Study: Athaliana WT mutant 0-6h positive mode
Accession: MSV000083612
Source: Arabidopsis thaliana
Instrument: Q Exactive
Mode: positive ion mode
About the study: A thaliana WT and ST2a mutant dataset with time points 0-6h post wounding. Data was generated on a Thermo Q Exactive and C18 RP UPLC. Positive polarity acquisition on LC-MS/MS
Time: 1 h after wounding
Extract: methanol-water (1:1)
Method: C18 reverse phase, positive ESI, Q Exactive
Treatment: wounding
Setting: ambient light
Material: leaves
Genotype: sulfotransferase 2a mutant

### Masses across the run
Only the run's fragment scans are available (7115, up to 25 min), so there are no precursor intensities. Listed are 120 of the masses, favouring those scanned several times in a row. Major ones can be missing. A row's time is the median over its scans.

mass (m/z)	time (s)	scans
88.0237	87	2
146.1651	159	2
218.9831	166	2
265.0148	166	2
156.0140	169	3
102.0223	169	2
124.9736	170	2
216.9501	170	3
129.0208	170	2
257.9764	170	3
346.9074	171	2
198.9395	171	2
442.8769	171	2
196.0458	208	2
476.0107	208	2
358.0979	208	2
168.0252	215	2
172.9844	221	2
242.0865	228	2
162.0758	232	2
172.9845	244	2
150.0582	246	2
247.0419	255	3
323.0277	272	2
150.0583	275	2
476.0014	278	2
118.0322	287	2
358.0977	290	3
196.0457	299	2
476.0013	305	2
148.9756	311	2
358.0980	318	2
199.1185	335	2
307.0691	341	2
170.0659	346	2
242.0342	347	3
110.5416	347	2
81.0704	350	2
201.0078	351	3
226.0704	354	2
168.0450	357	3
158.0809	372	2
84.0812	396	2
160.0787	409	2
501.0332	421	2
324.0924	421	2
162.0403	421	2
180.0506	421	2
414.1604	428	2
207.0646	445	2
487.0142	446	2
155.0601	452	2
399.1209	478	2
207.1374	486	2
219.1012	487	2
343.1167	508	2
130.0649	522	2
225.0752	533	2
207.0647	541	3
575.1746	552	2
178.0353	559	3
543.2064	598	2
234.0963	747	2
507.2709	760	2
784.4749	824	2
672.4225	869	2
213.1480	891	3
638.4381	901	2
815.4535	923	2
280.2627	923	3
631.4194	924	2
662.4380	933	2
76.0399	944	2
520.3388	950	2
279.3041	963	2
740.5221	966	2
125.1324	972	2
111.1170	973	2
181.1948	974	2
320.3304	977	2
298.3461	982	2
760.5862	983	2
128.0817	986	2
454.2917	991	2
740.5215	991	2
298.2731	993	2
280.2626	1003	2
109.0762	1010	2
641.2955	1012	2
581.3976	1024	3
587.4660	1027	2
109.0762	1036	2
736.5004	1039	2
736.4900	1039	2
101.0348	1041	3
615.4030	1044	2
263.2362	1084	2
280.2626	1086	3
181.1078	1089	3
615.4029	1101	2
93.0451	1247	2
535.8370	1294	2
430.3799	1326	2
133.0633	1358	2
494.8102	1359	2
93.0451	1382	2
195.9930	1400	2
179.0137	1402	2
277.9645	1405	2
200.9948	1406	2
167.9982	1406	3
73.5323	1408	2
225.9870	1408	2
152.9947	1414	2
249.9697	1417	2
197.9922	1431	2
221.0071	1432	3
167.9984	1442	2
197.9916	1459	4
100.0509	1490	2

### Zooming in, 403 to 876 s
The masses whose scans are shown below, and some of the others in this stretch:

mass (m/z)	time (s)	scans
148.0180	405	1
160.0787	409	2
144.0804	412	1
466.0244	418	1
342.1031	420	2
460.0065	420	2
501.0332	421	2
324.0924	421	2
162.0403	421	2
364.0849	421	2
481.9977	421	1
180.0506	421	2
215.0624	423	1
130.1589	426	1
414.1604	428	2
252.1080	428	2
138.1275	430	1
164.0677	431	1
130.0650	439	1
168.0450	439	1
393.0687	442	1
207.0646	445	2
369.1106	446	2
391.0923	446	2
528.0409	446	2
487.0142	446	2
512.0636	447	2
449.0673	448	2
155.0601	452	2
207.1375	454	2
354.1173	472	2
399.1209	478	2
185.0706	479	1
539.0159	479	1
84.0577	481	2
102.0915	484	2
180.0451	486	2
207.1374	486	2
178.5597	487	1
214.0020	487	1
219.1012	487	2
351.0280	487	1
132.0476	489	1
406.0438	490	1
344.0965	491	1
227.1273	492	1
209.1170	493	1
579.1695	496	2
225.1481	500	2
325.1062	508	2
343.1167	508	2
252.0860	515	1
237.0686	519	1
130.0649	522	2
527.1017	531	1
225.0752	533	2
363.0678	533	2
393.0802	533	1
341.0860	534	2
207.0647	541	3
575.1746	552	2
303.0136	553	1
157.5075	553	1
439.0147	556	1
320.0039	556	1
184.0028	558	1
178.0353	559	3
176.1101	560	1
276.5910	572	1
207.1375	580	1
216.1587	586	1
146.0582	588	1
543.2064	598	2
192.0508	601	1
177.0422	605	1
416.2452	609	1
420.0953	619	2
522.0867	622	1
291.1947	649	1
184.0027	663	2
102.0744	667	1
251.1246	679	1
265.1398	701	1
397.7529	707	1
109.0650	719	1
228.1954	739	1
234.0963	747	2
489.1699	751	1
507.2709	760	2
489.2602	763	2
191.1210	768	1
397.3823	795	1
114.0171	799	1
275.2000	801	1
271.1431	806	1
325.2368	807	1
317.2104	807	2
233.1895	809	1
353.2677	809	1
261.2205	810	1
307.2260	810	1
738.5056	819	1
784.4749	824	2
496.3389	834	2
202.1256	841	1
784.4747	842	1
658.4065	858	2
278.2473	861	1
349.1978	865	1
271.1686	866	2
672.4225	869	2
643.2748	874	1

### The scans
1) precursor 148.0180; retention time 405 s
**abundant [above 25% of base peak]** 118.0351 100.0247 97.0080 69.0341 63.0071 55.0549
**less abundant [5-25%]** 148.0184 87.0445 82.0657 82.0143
By mass alone: 87.0445 C4H7O2+, 69.0341 C4H5O+, 55.0549 C4H7+.

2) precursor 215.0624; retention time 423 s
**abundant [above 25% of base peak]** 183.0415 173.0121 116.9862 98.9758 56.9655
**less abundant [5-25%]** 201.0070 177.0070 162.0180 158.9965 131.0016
No annotation.

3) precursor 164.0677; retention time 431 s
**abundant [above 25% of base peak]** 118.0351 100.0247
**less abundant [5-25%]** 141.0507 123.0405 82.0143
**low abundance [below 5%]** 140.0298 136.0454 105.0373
Likely magnesium adduct ion: MgC8H12O2+. This scan alone may not settle the call.

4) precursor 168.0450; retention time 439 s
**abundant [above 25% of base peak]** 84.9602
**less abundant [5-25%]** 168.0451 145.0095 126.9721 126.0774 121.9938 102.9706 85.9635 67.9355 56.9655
Ion formula probably C6H11NNaOS+.
Chance of each structure for C6H11NOS [M+Na]+:
- 5-methylsulfinylpentyl nitrile, C[S+]([O-])CCCCC#N (42%)
- not listed (58%)

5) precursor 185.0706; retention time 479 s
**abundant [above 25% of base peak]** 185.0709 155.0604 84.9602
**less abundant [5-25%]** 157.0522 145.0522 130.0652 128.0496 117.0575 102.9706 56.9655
Losses from the precursor: CH2O to 155.0604. By mass alone: 130.0652 C9H8N+, 128.0496 C9H6N+.

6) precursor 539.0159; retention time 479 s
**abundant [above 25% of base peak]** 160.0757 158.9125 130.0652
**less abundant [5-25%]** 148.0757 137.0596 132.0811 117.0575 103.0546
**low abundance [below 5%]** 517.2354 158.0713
By mass alone: 132.0811 C9H10N+, 130.0652 C9H8N+, 103.0546 C8H7+. Possible markers: 130.0652 (indole methylene).

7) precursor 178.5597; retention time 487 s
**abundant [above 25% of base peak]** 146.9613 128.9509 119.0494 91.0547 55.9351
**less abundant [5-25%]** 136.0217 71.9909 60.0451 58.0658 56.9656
Unknown.

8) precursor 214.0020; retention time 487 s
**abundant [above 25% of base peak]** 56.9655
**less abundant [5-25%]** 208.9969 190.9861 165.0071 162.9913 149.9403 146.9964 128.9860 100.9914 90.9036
Likely calcium adduct ion: CaC6H8NO5+.

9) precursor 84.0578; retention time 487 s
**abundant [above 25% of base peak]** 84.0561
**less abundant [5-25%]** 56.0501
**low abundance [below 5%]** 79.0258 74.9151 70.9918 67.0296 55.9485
By mass alone: 67.0296 C3H3N2+, 56.0501 C3H6N+.

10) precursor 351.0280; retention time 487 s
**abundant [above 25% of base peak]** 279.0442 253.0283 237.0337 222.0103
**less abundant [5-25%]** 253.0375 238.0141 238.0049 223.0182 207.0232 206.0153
Formula candidates: C14H11N2O7S+, score 0.48.

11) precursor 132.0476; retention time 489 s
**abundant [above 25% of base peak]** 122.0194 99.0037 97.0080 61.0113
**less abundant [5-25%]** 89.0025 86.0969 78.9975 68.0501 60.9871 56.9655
Ion formula probably C5H10NOS+. Some main peaks are unassigned, so the spectrum may be mixed.

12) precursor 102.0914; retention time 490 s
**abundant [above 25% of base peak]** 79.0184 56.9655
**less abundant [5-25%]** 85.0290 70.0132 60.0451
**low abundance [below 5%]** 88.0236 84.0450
Ion formula probably C5H12NO+. This spectrum alone may not be enough to confirm it. Some main peaks are unassigned, so the spectrum may be mixed.

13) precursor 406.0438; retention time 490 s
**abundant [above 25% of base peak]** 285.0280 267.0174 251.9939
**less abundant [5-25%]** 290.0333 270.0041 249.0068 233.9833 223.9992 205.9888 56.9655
Reads as metal adduct ion.

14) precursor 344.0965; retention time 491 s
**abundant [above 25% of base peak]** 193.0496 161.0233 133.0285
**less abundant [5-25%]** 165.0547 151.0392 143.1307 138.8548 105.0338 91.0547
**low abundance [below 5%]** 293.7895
Tentatively COc1cc(C=CC(=O)OC(CC(=O)O)C(=O)O)cc(O)c1O or a related isomer (C14H14O9, [M+NH4]+).
Peak formulas, by exact mass:
- 193.0496 = C10H9O4+ (loss of C4H9NO5)
- 165.0547 = C9H9O3+ (loss of C5H9NO6)
- 161.0233 = C9H5O3+ (loss of C5H13NO6)
- 151.0392 = C8H7O3+ (loss of C6H11NO6)
- 133.0285 = C8H5O2+
- 105.0338 = C7H5O+
- 91.0547 = C7H7+
Chance of each structure for C14H14O9 [M+NH4]+:
- COc1cc(C=CC(=O)OC(CC(=O)O)C(=O)O)cc(O)c1O (31%)
- not listed (69%)

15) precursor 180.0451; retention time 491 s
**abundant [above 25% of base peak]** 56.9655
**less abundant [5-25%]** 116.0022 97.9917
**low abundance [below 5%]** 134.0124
Likely calcium adduct ion: CaC6H10N3O+.

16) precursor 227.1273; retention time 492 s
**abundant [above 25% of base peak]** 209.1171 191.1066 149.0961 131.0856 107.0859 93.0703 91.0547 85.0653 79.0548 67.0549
Tentative: 12-hydroxyjasmonic acid (C12H18O4, [M+H]+), O=C(O)CC1CCC(=O)C1CC=CCCO, or a close isomer.
Peak formulas, by exact mass:
- 209.1171 = C12H17O3+ (loss of H2O)
- 191.1066 = C12H15O2+ (loss of 2 H2O)
- 149.0961 = C10H13O+ (loss of C2H6O3)
- 131.0856 = C10H11+
- 107.0859 = C8H11+ (loss of C4H8O4)
- 93.0703 = C7H9+ (loss of C5H10O4)
- 91.0547 = C7H7+ (loss of C5H12O4)
- 85.0653 = C5H9O+ (loss of C7H10O3)
- 79.0548 = C6H7+ (loss of C6H12O4)

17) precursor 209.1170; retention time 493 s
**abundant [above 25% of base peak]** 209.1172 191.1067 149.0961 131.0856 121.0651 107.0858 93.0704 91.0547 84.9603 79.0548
Appears at about the same time as scan 16, and the two masses fit one molecule, C12H18O4, as [M+H]+ there and [M+H-H2O]+ here. The ion is then C12H17O3+.
Peak formulas, by exact mass:
- 209.1172 = precursor
- 191.1067 = C12H15O2+ (loss of H2O)
- 149.0961 = C10H13O+ (loss of C2H4O2)
- 131.0856 = C10H11+ (loss of C2H6O3)
- 121.0651 = C8H9O+ (loss of C4H8O2)
- 107.0858 = C8H11+ (loss of C4H6O3)
- 93.0704 = C7H9+ (loss of C5H8O3)
- 91.0547 = C7H7+ (loss of C5H10O3)
- 79.0548 = C6H7+ (loss of C6H10O3)

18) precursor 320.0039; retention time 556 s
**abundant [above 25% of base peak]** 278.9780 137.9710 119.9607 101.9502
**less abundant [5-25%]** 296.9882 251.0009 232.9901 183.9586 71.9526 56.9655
Reads as inorganic or metal-containing ion.

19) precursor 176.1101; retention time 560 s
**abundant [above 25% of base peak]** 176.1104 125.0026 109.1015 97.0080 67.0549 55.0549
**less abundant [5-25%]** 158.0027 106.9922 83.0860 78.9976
The ion is C8H18NOS+.

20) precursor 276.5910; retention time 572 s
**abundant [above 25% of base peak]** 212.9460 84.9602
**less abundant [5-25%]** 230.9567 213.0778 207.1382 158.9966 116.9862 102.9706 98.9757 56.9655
No annotation.

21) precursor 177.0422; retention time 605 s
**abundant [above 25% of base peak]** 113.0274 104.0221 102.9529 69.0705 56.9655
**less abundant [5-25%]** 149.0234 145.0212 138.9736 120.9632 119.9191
Losses from the precursor: CH2O2 + H2O to 113.0274. By mass alone: 69.0705 C5H9+.

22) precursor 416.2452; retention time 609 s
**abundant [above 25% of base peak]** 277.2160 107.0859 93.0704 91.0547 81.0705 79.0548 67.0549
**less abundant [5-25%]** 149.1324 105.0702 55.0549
Ion C21H38NO5S+, likely [M+H]+ of C21H37NO5S; structure open.
Peak formulas, by exact mass:
- 277.2160 = C18H29O2+ (loss of C3H9NO3S)
- 149.1324 = C11H17+
- 107.0859 = C8H11+
- 105.0702 = C8H9+
- 93.0704 = C7H9+
- 91.0547 = C7H7+
- 81.0705 = C6H9+
- 79.0548 = C6H7+
- 67.0549 = C5H7+
- 55.0549 = C4H7+

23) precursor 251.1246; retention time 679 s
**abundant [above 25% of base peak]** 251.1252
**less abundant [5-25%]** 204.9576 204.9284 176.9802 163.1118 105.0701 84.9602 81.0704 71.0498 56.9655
Ion formula probably C12H20NaO4+.
Peak formulas, by exact mass:
- 251.1252 = precursor
- 163.1118 = C11H15O+
- 105.0701 = C8H9+
- 81.0704 = C6H9+ (loss of C6H11NaO4)
- 71.0498 = C4H7O+ (loss of C8H13NaO3)

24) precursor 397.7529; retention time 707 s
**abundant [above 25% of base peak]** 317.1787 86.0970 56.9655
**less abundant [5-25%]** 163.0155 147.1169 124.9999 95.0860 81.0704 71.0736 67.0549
By mass alone: 147.1169 C11H15+, 95.0860 C7H11+, 86.0970 C5H12N+, 81.0704 C6H9+, 67.0549 C5H7+.

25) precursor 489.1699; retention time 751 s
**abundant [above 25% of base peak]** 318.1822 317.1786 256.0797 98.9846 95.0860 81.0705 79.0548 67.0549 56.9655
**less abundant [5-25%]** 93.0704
By mass alone: 95.0860 C7H11+, 93.0704 C7H9+, 81.0705 C6H9+, 79.0548 C6H7+, 67.0549 C5H7+.

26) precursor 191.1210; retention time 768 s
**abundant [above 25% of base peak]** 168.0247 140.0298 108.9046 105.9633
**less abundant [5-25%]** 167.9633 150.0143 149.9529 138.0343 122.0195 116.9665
No annotation.

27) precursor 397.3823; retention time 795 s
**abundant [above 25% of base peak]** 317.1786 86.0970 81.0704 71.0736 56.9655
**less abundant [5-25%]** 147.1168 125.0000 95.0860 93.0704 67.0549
By mass alone: 147.1168 C11H15+, 95.0860 C7H11+, 93.0704 C7H9+, 86.0970 C5H12N+, 81.0704 C6H9+, 67.0549 C5H7+.

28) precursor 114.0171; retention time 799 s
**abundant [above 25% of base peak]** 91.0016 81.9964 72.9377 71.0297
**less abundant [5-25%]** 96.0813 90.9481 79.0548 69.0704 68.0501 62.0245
Not annotated.

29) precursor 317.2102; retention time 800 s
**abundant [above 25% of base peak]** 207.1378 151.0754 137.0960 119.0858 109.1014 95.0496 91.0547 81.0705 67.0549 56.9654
The ion is C20H29O3+. May be an in-source fragment.
Peak formulas, by exact mass:
- 207.1378 = C13H19O2+ (loss of C7H10O)
- 151.0754 = C9H11O2+ (loss of C11H18O)
- 137.0960 = C9H13O+ (loss of C11H16O2)
- 119.0858 = C9H11+ (loss of C11H18O3)
- 109.1014 = C8H13+
- 95.0496 = C6H7O+
- 91.0547 = C7H7+
- 81.0705 = C6H9+
- 67.0549 = C5H7+

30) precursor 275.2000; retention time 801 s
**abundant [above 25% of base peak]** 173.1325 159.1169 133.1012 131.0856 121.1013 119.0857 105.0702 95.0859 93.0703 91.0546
The ion is C18H27O2+. May be an in-source fragment.
Peak formulas, by exact mass:
- 173.1325 = C13H17+ (loss of C5H10O2)
- 159.1169 = C12H15+ (loss of C6H12O2)
- 133.1012 = C10H13+ (loss of C8H14O2)
- 131.0856 = C10H11+ (loss of C8H16O2)
- 121.1013 = C9H13+ (loss of C9H14O2)
- 119.0857 = C9H11+ (loss of C9H16O2)
- 105.0702 = C8H9+ (loss of C10H18O2)
- 95.0859 = C7H11+ (loss of C11H16O2)
- 93.0703 = C7H9+ (loss of C11H18O2)
- 91.0546 = C7H7+ (loss of C11H20O2)

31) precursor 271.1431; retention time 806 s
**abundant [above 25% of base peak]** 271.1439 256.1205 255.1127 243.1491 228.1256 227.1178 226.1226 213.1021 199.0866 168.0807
Ion C16H19N2O2+, likely [M+H]+ of C16H18N2O2; structure open.
Peak formulas, by exact mass:
- 271.1439 = precursor
- 256.1205 = C15H16N2O2+•
- 255.1127 = C15H15N2O2+ (loss of CH4)
- 243.1491 = C15H19N2O+ (loss of CO)
- 228.1256 = C14H16N2O+•
- 227.1178 = C14H15N2O+ (loss of C2H4O)
- 226.1226 = C15H16NO+ (loss of CH3NO)
- 213.1021 = C13H13N2O+ (loss of C3H6O)
- 199.0866 = C12H11N2O+ (loss of C4H8O)
- 168.0807 = C12H10N+ (loss of C4H9NO2)

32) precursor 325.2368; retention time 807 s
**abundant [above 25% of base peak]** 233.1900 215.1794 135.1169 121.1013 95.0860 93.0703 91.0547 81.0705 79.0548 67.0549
Likely the lipid MG 16:3 (C19H32O4, [M+H]+).
Peak formulas, by exact mass:
- 233.1900 = C16H25O+ (loss of C3H8O3)
- 215.1794 = C16H23+
- 135.1169 = C10H15+ (loss of C9H18O4)
- 121.1013 = C9H13+
- 95.0860 = C7H11+
- 93.0703 = C7H9+
- 91.0547 = C7H7+
- 81.0705 = C6H9+
- 79.0548 = C6H7+
- 67.0549 = C5H7+

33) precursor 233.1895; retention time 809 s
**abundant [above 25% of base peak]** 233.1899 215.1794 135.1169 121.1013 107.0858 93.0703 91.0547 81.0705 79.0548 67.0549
The ion is C16H25O+.
Peak formulas, by exact mass:
- 233.1899 = precursor
- 215.1794 = C16H23+ (loss of H2O)
- 135.1169 = C10H15+ (loss of C6H10O)
- 121.1013 = C9H13+ (loss of C7H12O)
- 107.0858 = C8H11+ (loss of C8H14O)
- 93.0703 = C7H9+ (loss of C9H16O)
- 91.0547 = C7H7+ (loss of C9H18O)
- 81.0705 = C6H9+ (loss of C10H16O)
- 79.0548 = C6H7+ (loss of C10H18O)
- 67.0549 = C5H7+ (loss of C11H18O)

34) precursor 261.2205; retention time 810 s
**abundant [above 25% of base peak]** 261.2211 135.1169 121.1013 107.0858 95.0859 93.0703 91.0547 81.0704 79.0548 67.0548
The ion is C18H29O+.
Peak formulas, by exact mass:
- 261.2211 = precursor
- 135.1169 = C10H15+ (loss of C8H14O)
- 121.1013 = C9H13+ (loss of C9H16O)
- 107.0858 = C8H11+ (loss of C10H18O)
- 95.0859 = C7H11+ (loss of C11H18O)
- 93.0703 = C7H9+ (loss of C11H20O)
- 91.0547 = C7H7+ (loss of C11H22O)
- 81.0704 = C6H9+ (loss of C12H20O)
- 79.0548 = C6H7+ (loss of C12H22O)
- 67.0548 = C5H7+ (loss of C13H22O)

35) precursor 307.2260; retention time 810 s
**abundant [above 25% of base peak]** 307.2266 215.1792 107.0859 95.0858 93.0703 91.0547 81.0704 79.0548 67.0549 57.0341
Elutes with scan 32, and together they fit one molecule, C19H32O4, as [M+H]+ there and [M+H-H2O]+ here. That would make the ion C19H31O3+.
Peak formulas, by exact mass:
- 307.2266 = precursor
- 215.1792 = C16H23+ (loss of C3H8O3)
- 107.0859 = C8H11+
- 95.0858 = C7H11+
- 93.0703 = C7H9+
- 91.0547 = C7H7+
- 81.0704 = C6H9+
- 79.0548 = C6H7+
- 67.0549 = C5H7+
- 57.0341 = C3H5O+

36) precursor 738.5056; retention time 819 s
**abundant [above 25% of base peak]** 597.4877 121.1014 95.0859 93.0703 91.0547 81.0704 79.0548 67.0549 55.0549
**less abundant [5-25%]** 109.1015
The ion is C41H73NO8P+.
Peak formulas, by exact mass:
- 121.1014 = C9H13+
- 109.1015 = C8H13+
- 95.0859 = C7H11+
- 93.0703 = C7H9+
- 91.0547 = C7H7+
- 81.0704 = C6H9+
- 79.0548 = C6H7+
- 67.0549 = C5H7+
- 55.0549 = C4H7+

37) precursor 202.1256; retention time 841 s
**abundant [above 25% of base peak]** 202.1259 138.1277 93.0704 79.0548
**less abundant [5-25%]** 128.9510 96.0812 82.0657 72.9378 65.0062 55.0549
Tentatively 9-methanesulfinylnonanenitrile, C[S+]([O-])CCCCCCCCC#N (C10H19NOS, [M+H]+).
Peak formulas, by exact mass:
- 202.1259 = precursor
- 138.1277 = C9H16N+ (loss of CH4OS)
- 96.0812 = C6H10N+ (loss of C4H10OS)
- 93.0704 = C7H9+
- 82.0657 = C5H8N+ (loss of C5H12OS)
- 79.0548 = C6H7+
- 65.0062 = CH5OS+ (loss of C9H15N)
- 55.0549 = C4H7+ (loss of C6H13NOS)
Chance of each structure for C10H19NOS [M+H]+:
- 9-methanesulfinylnonanenitrile, C[S+]([O-])CCCCCCCCC#N (65%)
- not listed (35%)

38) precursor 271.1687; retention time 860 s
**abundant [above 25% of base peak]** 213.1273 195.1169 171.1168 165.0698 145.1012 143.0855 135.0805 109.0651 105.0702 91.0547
The ion is C18H23O2+.
Peak formulas, by exact mass:
- 213.1273 = C15H17O+ (loss of C3H6O)
- 195.1169 = C15H15+ (loss of C3H8O2)
- 171.1168 = C13H15+ (loss of C5H8O2)
- 145.1012 = C11H13+ (loss of C7H10O2)
- 143.0855 = C11H11+ (loss of C7H12O2)
- 135.0805 = C9H11O+ (loss of C9H12O)
- 109.0651 = C7H9O+ (loss of C11H14O)
- 105.0702 = C8H9+ (loss of C10H14O2)
- 91.0547 = C7H7+ (loss of C11H16O2)

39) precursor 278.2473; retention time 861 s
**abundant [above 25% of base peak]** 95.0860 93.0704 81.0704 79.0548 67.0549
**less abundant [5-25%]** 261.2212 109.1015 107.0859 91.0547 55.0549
The ion is C18H32NO+.
Peak formulas, by exact mass:
- 261.2212 = C18H29O+ (loss of NH3)
- 109.1015 = C8H13+ (loss of C10H19NO)
- 107.0859 = C8H11+ (loss of C10H21NO)
- 95.0860 = C7H11+ (loss of C11H21NO)
- 93.0704 = C7H9+ (loss of C11H23NO)
- 91.0547 = C7H7+ (loss of C11H25NO)
- 81.0704 = C6H9+ (loss of C12H23NO)
- 79.0548 = C6H7+ (loss of C12H25NO)
- 67.0549 = C5H7+
- 55.0549 = C4H7+

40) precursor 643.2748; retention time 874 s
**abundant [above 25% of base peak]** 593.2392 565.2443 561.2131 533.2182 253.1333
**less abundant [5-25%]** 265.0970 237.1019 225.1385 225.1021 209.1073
Ion C35H39N4O8+, likely [M+H]+ of C35H38N4O8; structure open.
Peak formulas, by exact mass:
- 593.2392 = C34H33N4O6+
- 561.2131 = C33H29N4O5+
- 265.0970 = C16H13N2O2+
- 253.1333 = C16H17N2O+
- 225.1385 = C15H17N2+
- 225.1021 = C14H13N2O+
- 209.1073 = C14H13N2+

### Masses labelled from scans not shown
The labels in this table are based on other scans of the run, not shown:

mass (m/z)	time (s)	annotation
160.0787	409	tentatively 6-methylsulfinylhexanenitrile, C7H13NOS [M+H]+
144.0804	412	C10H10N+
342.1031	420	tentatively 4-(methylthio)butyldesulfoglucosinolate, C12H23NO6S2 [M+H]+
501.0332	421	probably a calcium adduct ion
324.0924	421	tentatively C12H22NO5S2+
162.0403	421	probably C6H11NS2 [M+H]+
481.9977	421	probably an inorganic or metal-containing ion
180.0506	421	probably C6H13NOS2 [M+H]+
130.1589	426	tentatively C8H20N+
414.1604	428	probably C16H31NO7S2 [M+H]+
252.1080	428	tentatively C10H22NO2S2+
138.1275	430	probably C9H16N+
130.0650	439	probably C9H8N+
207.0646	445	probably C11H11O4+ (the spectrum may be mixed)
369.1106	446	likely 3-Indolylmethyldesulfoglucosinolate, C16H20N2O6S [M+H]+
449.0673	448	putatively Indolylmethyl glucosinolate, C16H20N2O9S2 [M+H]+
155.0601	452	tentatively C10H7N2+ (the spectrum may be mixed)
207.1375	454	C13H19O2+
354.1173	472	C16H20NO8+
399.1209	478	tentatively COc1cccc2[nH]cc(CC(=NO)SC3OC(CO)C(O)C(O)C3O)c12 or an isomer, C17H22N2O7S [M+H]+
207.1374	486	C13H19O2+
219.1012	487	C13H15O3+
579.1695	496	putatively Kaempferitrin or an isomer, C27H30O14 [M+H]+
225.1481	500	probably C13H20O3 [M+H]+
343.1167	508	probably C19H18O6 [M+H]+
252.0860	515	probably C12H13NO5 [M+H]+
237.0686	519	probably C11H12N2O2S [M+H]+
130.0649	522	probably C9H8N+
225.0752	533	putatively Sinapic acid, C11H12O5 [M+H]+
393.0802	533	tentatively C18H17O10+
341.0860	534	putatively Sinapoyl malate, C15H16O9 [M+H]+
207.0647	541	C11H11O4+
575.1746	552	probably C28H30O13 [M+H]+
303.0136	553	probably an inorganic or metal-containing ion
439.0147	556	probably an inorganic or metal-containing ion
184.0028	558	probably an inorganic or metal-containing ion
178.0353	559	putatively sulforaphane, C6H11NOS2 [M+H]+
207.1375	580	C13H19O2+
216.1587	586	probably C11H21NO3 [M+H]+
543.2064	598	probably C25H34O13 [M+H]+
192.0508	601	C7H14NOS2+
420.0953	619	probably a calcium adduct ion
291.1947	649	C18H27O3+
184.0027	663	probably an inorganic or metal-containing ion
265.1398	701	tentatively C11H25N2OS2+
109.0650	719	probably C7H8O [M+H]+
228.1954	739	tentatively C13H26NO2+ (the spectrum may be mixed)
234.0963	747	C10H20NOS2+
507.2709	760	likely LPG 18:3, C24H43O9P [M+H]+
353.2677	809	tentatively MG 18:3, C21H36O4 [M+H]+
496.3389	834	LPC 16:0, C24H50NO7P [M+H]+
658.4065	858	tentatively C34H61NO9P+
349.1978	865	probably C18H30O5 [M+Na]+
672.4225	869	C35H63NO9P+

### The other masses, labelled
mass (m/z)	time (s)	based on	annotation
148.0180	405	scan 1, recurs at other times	no label (perhaps background, or a peak's tail)
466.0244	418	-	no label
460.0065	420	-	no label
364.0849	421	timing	probably [M+Na]+ of the molecule that gives 342.1031 (tentatively 4-(methylthio)butyldesulfoglucosinolate)
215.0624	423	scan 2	no label
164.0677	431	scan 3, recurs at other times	probably a magnesium adduct ion (perhaps background, or a peak's tail)
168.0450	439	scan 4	tentatively C6H11NNaOS+
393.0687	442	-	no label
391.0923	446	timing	probably [M+Na]+ of the molecule that gives 369.1106 (likely 3-Indolylmethyldesulfoglucosinolate)
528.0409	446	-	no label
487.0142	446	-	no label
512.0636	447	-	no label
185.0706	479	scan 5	no label
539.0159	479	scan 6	no label
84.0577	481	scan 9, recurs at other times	no label (perhaps background, or a peak's tail)
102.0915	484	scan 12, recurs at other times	tentatively C5H12NO+ (the spectrum may be mixed) (perhaps background, or a peak's tail)
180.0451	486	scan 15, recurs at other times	probably a calcium adduct ion (perhaps background, or a peak's tail)
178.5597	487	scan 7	no label
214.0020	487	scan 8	probably a calcium adduct ion
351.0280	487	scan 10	no label
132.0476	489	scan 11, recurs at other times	tentatively C5H10NOS+ (the spectrum may be mixed) (perhaps background, or a peak's tail)
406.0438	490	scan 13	probably a metal adduct ion
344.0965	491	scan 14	tentatively COc1cc(C=CC(=O)OC(CC(=O)O)C(=O)O)cc(O)c1O or an isomer, C14H14O9 [M+NH4]+
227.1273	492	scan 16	tentatively 12-hydroxyjasmonic acid or an isomer, C12H18O4 [M+H]+
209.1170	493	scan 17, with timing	probably [M+H-H2O]+ of the molecule that gives 227.1273 (tentatively 12-hydroxyjasmonic acid or an isomer)
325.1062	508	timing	probably [M+H-H2O]+ of the molecule that gives 343.1167 (C19H18O6)
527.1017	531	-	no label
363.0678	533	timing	probably [M+Na]+ of the molecule that gives 341.0860 (putatively Sinapoyl malate)
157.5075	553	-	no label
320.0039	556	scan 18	probably an inorganic or metal-containing ion
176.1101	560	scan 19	probably C8H18NOS+
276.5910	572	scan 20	no label
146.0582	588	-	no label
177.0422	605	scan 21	no label
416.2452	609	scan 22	probably C21H37NO5S [M+H]+
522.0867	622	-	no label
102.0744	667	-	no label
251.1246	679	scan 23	tentatively C12H20NaO4+
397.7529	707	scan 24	no label
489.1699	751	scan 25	no label
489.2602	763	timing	probably [M+H-H2O]+ of the molecule that gives 507.2709 (likely LPG 18:3)
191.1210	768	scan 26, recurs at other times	no label (perhaps background, or a peak's tail)
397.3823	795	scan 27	no label
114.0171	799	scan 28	no label
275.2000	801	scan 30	C18H27O2+
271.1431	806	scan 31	probably C16H18N2O2 [M+H]+
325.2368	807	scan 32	likely MG 16:3, C19H32O4 [M+H]+
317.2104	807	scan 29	C20H29O3+
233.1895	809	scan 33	C16H25O+
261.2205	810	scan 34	C18H29O+
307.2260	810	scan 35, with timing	probably [M+H-H2O]+ of the molecule that gives 325.2368 (likely MG 16:3)
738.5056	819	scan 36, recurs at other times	C41H73NO8P+ (perhaps background, or a peak's tail)
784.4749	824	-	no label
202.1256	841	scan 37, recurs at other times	tentatively 9-methanesulfinylnonanenitrile, C10H19NOS [M+H]+ (perhaps background, or a peak's tail)
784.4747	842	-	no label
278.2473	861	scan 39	C18H32NO+
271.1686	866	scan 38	C18H23O2+
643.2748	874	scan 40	probably C35H38N4O8 [M+H]+

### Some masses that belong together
- At 420 s, 2 masses probably come from one molecule, tentatively 4-(methylthio)butyldesulfoglucosinolate (C12H23NO6S2): 342.1031 [M+H]+ and 364.0849 [M+Na]+.
- At 446 s, 2 masses probably come from one molecule, likely 3-Indolylmethyldesulfoglucosinolate (C16H20N2O6S): 369.1106 [M+H]+ and 391.0923 [M+Na]+.
- At 492 s, 2 masses probably come from one molecule, tentatively 12-hydroxyjasmonic acid or an isomer (C12H18O4): 227.1273 [M+H]+ and 209.1170 [M+H-H2O]+.
- At 508 s, 2 masses probably come from one molecule, C19H18O6: 343.1167 [M+H]+ and 325.1062 [M+H-H2O]+.
- At 534 s, 2 masses probably come from one molecule, putatively Sinapoyl malate (C15H16O9): 341.0860 [M+H]+ and 363.0678 [M+Na]+.
- At 760 s, 2 masses probably come from one molecule, likely LPG 18:3 (C24H43O9P): 507.2709 [M+H]+ and 489.2602 [M+H-H2O]+.
- At 807 s, 2 masses probably come from one molecule, likely MG 16:3 (C19H32O4): 325.2368 [M+H]+ and 307.2260 [M+H-H2O]+.